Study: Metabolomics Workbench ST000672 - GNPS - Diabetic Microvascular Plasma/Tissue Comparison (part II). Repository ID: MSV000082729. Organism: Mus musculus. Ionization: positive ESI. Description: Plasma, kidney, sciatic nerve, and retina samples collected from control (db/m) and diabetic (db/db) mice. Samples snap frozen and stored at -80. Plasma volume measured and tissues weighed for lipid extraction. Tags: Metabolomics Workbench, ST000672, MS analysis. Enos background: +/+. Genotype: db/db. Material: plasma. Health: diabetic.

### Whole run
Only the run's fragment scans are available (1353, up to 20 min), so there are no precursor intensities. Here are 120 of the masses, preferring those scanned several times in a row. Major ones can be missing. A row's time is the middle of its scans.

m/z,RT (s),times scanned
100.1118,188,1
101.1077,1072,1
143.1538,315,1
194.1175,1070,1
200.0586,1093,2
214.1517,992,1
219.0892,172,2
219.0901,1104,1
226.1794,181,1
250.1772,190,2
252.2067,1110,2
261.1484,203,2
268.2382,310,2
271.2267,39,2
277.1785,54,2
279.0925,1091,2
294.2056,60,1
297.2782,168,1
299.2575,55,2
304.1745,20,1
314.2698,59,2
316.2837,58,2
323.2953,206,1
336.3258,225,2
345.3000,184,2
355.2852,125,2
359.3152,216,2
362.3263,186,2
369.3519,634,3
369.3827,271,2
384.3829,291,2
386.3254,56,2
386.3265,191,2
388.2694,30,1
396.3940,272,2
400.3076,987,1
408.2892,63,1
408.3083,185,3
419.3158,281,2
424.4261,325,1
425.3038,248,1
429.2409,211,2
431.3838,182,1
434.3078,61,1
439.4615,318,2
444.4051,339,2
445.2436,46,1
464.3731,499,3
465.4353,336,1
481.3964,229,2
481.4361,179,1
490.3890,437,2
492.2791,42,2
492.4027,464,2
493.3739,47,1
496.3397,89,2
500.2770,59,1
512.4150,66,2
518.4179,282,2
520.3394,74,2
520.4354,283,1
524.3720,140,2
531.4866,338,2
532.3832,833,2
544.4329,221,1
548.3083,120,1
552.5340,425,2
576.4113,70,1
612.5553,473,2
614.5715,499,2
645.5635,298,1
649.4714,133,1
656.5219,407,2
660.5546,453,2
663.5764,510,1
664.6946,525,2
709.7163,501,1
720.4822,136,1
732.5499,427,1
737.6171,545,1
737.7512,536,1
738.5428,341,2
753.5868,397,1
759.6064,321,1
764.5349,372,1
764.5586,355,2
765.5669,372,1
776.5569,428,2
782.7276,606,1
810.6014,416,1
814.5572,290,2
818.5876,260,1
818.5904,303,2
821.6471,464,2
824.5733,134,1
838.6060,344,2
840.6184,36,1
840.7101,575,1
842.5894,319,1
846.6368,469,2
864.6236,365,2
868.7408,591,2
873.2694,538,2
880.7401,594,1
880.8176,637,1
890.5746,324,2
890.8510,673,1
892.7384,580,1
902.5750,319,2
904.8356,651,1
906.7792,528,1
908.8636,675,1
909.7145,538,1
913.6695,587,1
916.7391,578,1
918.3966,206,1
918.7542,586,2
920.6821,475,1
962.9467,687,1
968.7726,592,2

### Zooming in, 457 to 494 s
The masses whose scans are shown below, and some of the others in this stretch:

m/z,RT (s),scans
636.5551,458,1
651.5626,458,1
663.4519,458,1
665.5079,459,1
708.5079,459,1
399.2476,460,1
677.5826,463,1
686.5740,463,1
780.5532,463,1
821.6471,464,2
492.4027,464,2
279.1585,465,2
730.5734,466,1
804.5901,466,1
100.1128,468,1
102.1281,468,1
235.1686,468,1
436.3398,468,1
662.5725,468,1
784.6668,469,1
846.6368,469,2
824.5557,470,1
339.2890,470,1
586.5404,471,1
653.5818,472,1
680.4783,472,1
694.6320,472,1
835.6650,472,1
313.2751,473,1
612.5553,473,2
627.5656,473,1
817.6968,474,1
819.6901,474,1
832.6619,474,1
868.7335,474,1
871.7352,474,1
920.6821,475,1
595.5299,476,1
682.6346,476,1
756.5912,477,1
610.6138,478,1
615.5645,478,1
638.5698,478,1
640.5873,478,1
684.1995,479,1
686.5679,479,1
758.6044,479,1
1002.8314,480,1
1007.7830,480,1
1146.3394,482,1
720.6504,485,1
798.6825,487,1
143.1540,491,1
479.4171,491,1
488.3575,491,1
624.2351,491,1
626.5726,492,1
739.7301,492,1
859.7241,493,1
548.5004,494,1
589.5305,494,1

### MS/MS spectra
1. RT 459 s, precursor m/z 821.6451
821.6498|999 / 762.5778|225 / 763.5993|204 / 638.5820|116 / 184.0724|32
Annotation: Likely the lipid SM 41:2;O2 (C46H91N2O6P, [M+Na]+). Confidence 0.90.
Fragment ions:
- 821.6498 = precursor
- 763.5993 = C44H85NaO6P+ loss of C2H6N2
- 762.5778 = C43H82NNaO6P+ loss of C3H9N

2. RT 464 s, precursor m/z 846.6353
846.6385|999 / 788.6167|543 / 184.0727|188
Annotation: Tentative composition C48H90NNaO7P+. This ion alone may not settle the call.

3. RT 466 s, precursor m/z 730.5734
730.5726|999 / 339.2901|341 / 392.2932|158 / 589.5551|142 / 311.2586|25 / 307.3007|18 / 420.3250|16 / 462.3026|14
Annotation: C41H81NO7P+; most likely C41H80NO7P as [M+H]+. No structure assigned. Confidence 1.00.
Fragment ions:
- 730.5726 = precursor
- 589.5551 = C39H73O3+
- 420.3250 = C22H47NO4P+
- 339.2901 = C21H39O3+
- 311.2586 = C19H35O3+
- 307.3007 = C21H39O+

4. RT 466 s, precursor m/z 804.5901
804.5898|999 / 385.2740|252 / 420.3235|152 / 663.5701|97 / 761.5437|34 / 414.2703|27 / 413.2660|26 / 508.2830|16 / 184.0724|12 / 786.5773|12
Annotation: Likely the lipid PE O-42:7 (C47H82NO7P, [M+H]+). Confidence 0.73.
Fragment ions:
- 804.5898 = precursor
- 786.5773 = C47H81NO6P+ loss of H2O
- 508.2830 = C27H43NO6P+
- 420.3235 = C22H47NO4P+
- 413.2660 = C19H42O7P+
- 184.0724 = C5H15NO4P+

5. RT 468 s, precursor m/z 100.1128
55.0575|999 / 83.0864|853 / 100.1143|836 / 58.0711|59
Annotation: Losses from the precursor: NH3 to 83.0864. By mass alone: 83.0864 C6H11+. No confident formula. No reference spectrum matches.

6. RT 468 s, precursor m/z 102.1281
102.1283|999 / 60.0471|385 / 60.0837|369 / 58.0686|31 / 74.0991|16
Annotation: Tentative composition C6H16N+.

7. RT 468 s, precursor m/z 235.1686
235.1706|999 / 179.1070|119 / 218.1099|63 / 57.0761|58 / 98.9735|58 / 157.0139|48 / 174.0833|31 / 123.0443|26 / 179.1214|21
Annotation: Tentative composition C15H23O2+. This spectrum alone may not be enough to confirm it.

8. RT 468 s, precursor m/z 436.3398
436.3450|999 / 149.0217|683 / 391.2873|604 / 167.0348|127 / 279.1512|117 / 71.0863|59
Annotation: C26H46NO4+; most likely C26H42O4 as [M+NH4]+. No structure assigned.

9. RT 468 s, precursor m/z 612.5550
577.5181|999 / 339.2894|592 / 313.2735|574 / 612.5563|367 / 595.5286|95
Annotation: DG 16:0_18:1, C37H70O5, [M+NH4]+; diacylglycerol by its class-specific fragments.
Fragment ions:
- 612.5563 = precursor
- 595.5286 = C37H71O5+ loss of NH3
- 577.5181 = C37H69O4+ loss of H2O + NH3
- 339.2894 = C21H39O3+
- 313.2735 = C19H37O3+

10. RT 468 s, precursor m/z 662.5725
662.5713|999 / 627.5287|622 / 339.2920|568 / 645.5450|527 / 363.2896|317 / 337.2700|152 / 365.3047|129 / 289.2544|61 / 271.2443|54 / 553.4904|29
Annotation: Ion formula C41H76NO5+; adduct and structure open. Confidence 0.99. Class: Glycerolipids.
Fragment ions:
- 662.5713 = precursor
- 645.5450 = C41H73O5+ loss of NH3
- 365.3047 = C23H41O3+
- 363.2896 = C23H39O3+
- 289.2544 = C20H33O+
- 271.2443 = C20H31+

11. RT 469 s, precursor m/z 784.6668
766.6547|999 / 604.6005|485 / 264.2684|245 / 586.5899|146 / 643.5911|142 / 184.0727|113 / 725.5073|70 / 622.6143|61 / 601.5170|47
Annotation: C46H90NO8+; most likely C46H89NO8 as [M+H]+. No structure assigned. Confidence 1.00. Class: Sphingolipids.
Fragment ions:
- 766.6547 = C46H88NO7+ loss of H2O
- 643.5911 = C39H79O6+
- 622.6143 = C40H80NO3+
- 604.6005 = C40H78NO2+
- 586.5899 = C40H76NO+
- 264.2684 = C18H34N+

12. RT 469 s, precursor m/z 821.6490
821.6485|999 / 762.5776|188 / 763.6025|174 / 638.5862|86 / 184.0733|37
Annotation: Likely the lipid SM 41:2;O2 (C46H91N2O6P, [M+Na]+). Confidence 0.90.
Fragment ions:
- 821.6485 = precursor
- 763.6025 = C44H85NaO6P+ loss of C2H6N2
- 762.5776 = C43H82NNaO6P+ loss of C3H9N

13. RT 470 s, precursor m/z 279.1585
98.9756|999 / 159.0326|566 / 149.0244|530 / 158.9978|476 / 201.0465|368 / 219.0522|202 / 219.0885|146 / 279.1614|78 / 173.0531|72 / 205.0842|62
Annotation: Tentative composition C16H23O4+. Possibly formed in the source. Some main peaks are unassigned, so the spectrum may be mixed.

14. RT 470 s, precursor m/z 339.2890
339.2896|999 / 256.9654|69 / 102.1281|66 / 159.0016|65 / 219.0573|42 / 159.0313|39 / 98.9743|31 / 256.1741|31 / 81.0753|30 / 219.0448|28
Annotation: Tentative composition C21H39O3+. Possibly formed in the source.

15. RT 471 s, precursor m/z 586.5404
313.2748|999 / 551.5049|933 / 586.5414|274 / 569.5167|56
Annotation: [M+NH4]+ of DG 16:0_16:0, C35H68O5 (rule-based lipid annotation).
Fragment ions:
- 586.5414 = precursor
- 569.5167 = C35H69O5+ loss of NH3
- 551.5049 = C35H67O4+ loss of H2O + NH3
- 313.2748 = C19H37O3+

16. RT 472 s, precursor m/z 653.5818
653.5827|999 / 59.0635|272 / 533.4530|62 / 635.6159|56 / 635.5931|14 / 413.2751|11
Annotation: Tentative composition C42H78NaO3+. This ion alone may not settle the call.

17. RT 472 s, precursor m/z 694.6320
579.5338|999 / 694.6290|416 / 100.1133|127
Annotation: Tentative composition C43H84NO5+. Confidence 0.70.
Fragment ions:
- 694.6290 = precursor
- 579.5338 = C37H71O4+
- 100.1133 = C6H14N+

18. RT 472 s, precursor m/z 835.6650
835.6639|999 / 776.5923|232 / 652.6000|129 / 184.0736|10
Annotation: [M+Na]+ of SM 42:2;O2, C47H93N2O6P. Confidence 0.95.
Fragment ions:
- 835.6639 = precursor
- 776.5923 = C44H84NNaO6P+ loss of C3H9N

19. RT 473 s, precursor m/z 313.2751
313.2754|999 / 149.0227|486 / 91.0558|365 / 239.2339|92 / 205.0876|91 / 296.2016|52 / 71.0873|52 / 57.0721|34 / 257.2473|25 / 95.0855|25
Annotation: Ion formula C19H37O3+; adduct and structure open. Possibly formed in the source.

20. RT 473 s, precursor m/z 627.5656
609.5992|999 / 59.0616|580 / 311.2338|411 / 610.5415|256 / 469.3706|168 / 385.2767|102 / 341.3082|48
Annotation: Ion formula C37H75N2O5+; adduct and structure open. This ion alone may not settle the call.

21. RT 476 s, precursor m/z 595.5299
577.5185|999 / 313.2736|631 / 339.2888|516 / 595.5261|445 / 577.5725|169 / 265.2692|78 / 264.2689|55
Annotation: Appears at about the same time as scan 9, and the two masses fit one molecule, C37H70O5, as [M+NH4]+ there and [M+H]+ here. That would make the ion C37H71O5+.
Fragment ions:
- 595.5261 = precursor
- 577.5185 = C37H69O4+ loss of H2O
- 339.2888 = C21H39O3+
- 313.2736 = C19H37O3+

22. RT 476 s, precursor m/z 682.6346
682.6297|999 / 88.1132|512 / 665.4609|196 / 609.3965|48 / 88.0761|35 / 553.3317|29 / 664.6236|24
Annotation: By mass alone: 88.1132 C5H14N+, 88.0761 C4H10NO+. No confident formula. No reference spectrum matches.

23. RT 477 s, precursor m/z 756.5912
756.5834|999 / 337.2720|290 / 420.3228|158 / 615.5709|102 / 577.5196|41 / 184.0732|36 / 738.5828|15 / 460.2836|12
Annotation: Losses from the precursor: C2H8NO4P to 615.5709. Formula candidates: C43H83NO7P+ 0.80; C50H78NO4+ 0.16. The first would be C43H82NO7P as [M+H]+. If C43H83NO7P+: fragment formulas: 738.5828 C43H81NO6P+, 615.5709 C41H75O3+, 577.5196 C37H69O4+, 460.2836 C23H43NO6P+, 420.3228 C22H47NO4P+, 337.2720 C21H37O3+, 184.0732 C5H15NO4P+. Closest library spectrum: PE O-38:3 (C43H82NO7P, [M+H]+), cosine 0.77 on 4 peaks; too weak to name it.

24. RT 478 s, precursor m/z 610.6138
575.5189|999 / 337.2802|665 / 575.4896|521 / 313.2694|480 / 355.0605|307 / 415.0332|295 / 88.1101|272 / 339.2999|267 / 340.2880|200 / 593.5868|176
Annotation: Losses from the precursor: NH3 to 593.5868. No confident formula. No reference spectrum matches.

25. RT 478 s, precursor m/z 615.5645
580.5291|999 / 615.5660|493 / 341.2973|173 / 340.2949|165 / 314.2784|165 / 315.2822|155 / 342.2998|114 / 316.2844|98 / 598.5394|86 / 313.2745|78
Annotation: Losses from the precursor: H2O + NH3 to 580.5291. Formula candidates: C36H75N2O5+ 0.63. The first would be C36H71NO5 as [M+NH4]+. If C36H75N2O5+: assigned product ions: 598.5394 C36H72NO5+, 580.5291 C36H70NO4+, 342.2998 C20H40NO3+, 316.2844 C18H38NO3+, 315.2822 C21H35N2+, 313.2745 C19H37O3+. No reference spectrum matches.

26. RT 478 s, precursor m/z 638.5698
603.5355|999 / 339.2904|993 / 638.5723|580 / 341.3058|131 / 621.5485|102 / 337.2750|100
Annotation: DG 18:1_18:1, C39H72O5, [M+NH4]+; diacylglycerol by its class-specific fragments.
Fragment ions:
- 638.5723 = precursor
- 621.5485 = C39H73O5+ loss of NH3
- 603.5355 = C39H71O4+ loss of H2O + NH3
- 341.3058 = C21H41O3+
- 339.2904 = C21H39O3+
- 337.2750 = C21H37O3+

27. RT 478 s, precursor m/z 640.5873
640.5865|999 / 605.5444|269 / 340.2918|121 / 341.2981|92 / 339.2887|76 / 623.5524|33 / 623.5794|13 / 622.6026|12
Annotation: Tentative composition C39H78NO5+. A better scan would help confirm this.

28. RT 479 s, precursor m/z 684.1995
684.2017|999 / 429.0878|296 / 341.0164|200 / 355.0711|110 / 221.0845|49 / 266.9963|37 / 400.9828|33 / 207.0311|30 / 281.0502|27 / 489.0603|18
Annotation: Likely siloxane background ion. Confidence 0.95.

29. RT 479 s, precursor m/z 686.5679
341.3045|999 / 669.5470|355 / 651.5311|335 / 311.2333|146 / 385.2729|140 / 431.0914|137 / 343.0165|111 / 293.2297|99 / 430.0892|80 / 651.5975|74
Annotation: DG 18:0_22:6, C43H72O5, [M+NH4]+; diacylglycerol by its class-specific fragments. Double-bond positions are not determined.
Fragment ions:
- 669.5470 = C43H73O5+ loss of NH3
- 385.2729 = C25H37O3+
- 341.3045 = C21H41O3+

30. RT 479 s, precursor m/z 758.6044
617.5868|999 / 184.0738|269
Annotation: Ion formula C43H85NO7P+; adduct and structure open. Confidence 0.98. Class: Glycerophospholipids.
Fragment ions:
- 617.5868 = C41H77O3+
- 184.0738 = C5H15NO4P+

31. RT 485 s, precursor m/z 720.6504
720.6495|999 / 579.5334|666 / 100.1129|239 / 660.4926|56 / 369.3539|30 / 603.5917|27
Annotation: Tentative composition C45H86NO5+. A better scan would help confirm this. Confidence 0.77.
Fragment ions:
- 720.6495 = precursor
- 603.5917 = C44H75+
- 579.5334 = C37H71O4+
- 369.3539 = C27H45+
- 100.1129 = C6H14N+
Chance of each structure for C45H85NO5 [M+H]+:
- CCCCCCCCC=CCCCCCCCC(=O)OCC(COCCN(CC)CC)OC(=O)CCCCCCCC=CCCCCCCCC (0.18)
- none of these (0.82)

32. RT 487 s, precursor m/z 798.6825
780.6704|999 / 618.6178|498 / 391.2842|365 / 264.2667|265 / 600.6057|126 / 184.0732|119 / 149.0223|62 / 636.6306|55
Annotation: C47H92NO8+; most likely C47H91NO8 as [M+H]+. No structure assigned. Confidence 0.97. Class: Sphingolipids.
Fragment ions:
- 780.6704 = C47H90NO7+ loss of H2O
- 636.6306 = C41H82NO3+
- 618.6178 = C41H80NO2+
- 600.6057 = C41H78NO+
- 391.2842 = C24H39O4+

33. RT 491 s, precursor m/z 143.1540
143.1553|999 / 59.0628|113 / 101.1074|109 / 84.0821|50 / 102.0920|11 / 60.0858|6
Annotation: C8H19N2+; most likely C8H18N2 as [M+H]+. No structure assigned.

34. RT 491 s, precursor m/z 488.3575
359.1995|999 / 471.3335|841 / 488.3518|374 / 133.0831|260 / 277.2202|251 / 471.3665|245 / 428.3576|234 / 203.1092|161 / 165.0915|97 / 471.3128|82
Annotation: Tentative composition C26H50NO7+. This spectrum alone may not be enough to confirm it.

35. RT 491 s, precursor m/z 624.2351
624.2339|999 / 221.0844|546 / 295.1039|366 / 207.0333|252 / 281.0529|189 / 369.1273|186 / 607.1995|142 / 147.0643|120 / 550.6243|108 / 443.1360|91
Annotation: Likely siloxane background ion. Confidence 0.95.

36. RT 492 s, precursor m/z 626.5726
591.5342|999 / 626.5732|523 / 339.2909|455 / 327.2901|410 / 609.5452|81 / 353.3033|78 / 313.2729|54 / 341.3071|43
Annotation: diacylglycerol; DG 17:0_18:1; C38H72O5; [M+NH4]+. Chain lengths come from the fragments; sn-positions and double-bond positions are open.
Fragment ions:
- 626.5732 = precursor
- 609.5452 = C38H73O5+ loss of NH3
- 591.5342 = C38H71O4+ loss of H2O + NH3
- 353.3033 = C22H41O3+
- 341.3071 = C21H41O3+
- 339.2909 = C21H39O3+
- 327.2901 = C20H39O3+
- 313.2729 = C19H37O3+

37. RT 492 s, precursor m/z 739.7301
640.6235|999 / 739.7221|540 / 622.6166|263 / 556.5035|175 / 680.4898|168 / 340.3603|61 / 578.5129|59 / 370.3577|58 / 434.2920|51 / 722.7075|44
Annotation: Formula candidates: C46H95N2O4+ 0.31. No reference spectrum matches.

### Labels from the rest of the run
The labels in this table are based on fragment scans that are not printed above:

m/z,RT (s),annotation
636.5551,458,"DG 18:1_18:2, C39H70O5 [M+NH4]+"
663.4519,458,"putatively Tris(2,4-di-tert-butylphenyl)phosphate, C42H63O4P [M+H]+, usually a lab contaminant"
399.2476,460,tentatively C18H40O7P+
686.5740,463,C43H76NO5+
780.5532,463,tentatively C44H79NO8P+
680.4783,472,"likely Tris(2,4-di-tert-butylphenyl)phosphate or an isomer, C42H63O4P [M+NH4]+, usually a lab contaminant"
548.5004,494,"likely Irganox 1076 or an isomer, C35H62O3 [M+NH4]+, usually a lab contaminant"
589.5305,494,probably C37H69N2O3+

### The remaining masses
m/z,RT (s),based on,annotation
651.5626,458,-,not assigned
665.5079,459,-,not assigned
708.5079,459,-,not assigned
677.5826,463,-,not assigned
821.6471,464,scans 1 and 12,"likely SM 41:2;O2, C46H91N2O6P [M+Na]+"
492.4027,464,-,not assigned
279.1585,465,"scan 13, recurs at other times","tentatively C16H23O4+ (the spectrum may be mixed) (perhaps background, or a peak's tail)"
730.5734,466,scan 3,probably C41H80NO7P [M+H]+
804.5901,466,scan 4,"likely PE O-42:7, C47H82NO7P [M+H]+"
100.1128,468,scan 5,not assigned
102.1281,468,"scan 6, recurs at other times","tentatively C6H16N+ (perhaps background, or a peak's tail)"
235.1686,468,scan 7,tentatively C15H23O2+
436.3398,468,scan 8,probably C26H42O4 [M+NH4]+
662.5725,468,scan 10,C41H76NO5+
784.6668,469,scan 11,probably C46H89NO8 [M+H]+
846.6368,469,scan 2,tentatively C48H90NNaO7P+
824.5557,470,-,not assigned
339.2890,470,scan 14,tentatively C21H39O3+
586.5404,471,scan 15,"DG 16:0_16:0, C35H68O5 [M+NH4]+"
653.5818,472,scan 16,tentatively C42H78NaO3+
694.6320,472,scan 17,tentatively C43H84NO5+
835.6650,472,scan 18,"SM 42:2;O2, C47H93N2O6P [M+Na]+"
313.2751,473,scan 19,probably C19H37O3+
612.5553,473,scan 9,"DG 16:0_18:1, C37H70O5 [M+NH4]+"
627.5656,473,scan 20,probably C37H75N2O5+
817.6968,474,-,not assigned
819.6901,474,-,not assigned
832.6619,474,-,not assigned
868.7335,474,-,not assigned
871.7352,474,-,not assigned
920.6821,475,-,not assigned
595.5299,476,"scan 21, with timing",probably [M+H]+ of the molecule that gives 612.5553 (DG 16:0_18:1)
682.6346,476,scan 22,not assigned
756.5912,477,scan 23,not assigned
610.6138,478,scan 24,not assigned
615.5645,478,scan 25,not assigned
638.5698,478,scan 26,"DG 18:1_18:1, C39H72O5 [M+NH4]+"
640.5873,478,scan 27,tentatively C39H78NO5+
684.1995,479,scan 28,probably a siloxane background ion
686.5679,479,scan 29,"DG 18:0_22:6, C43H72O5 [M+NH4]+"
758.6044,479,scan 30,C43H85NO7P+
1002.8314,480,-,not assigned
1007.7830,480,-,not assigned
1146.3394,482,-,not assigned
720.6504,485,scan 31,tentatively C45H86NO5+
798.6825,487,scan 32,probably C47H91NO8 [M+H]+
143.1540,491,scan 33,probably C8H18N2 [M+H]+
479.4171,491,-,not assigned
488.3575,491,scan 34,tentatively C26H50NO7+
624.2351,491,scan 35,probably a siloxane background ion
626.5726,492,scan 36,"DG 17:0_18:1, C38H72O5 [M+NH4]+"
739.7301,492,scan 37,not assigned
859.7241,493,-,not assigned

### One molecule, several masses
- At 473 s, 2 masses probably come from one molecule, DG 16:0_18:1 (C37H70O5): 612.5553 [M+NH4]+ and 595.5299 [M+H]+.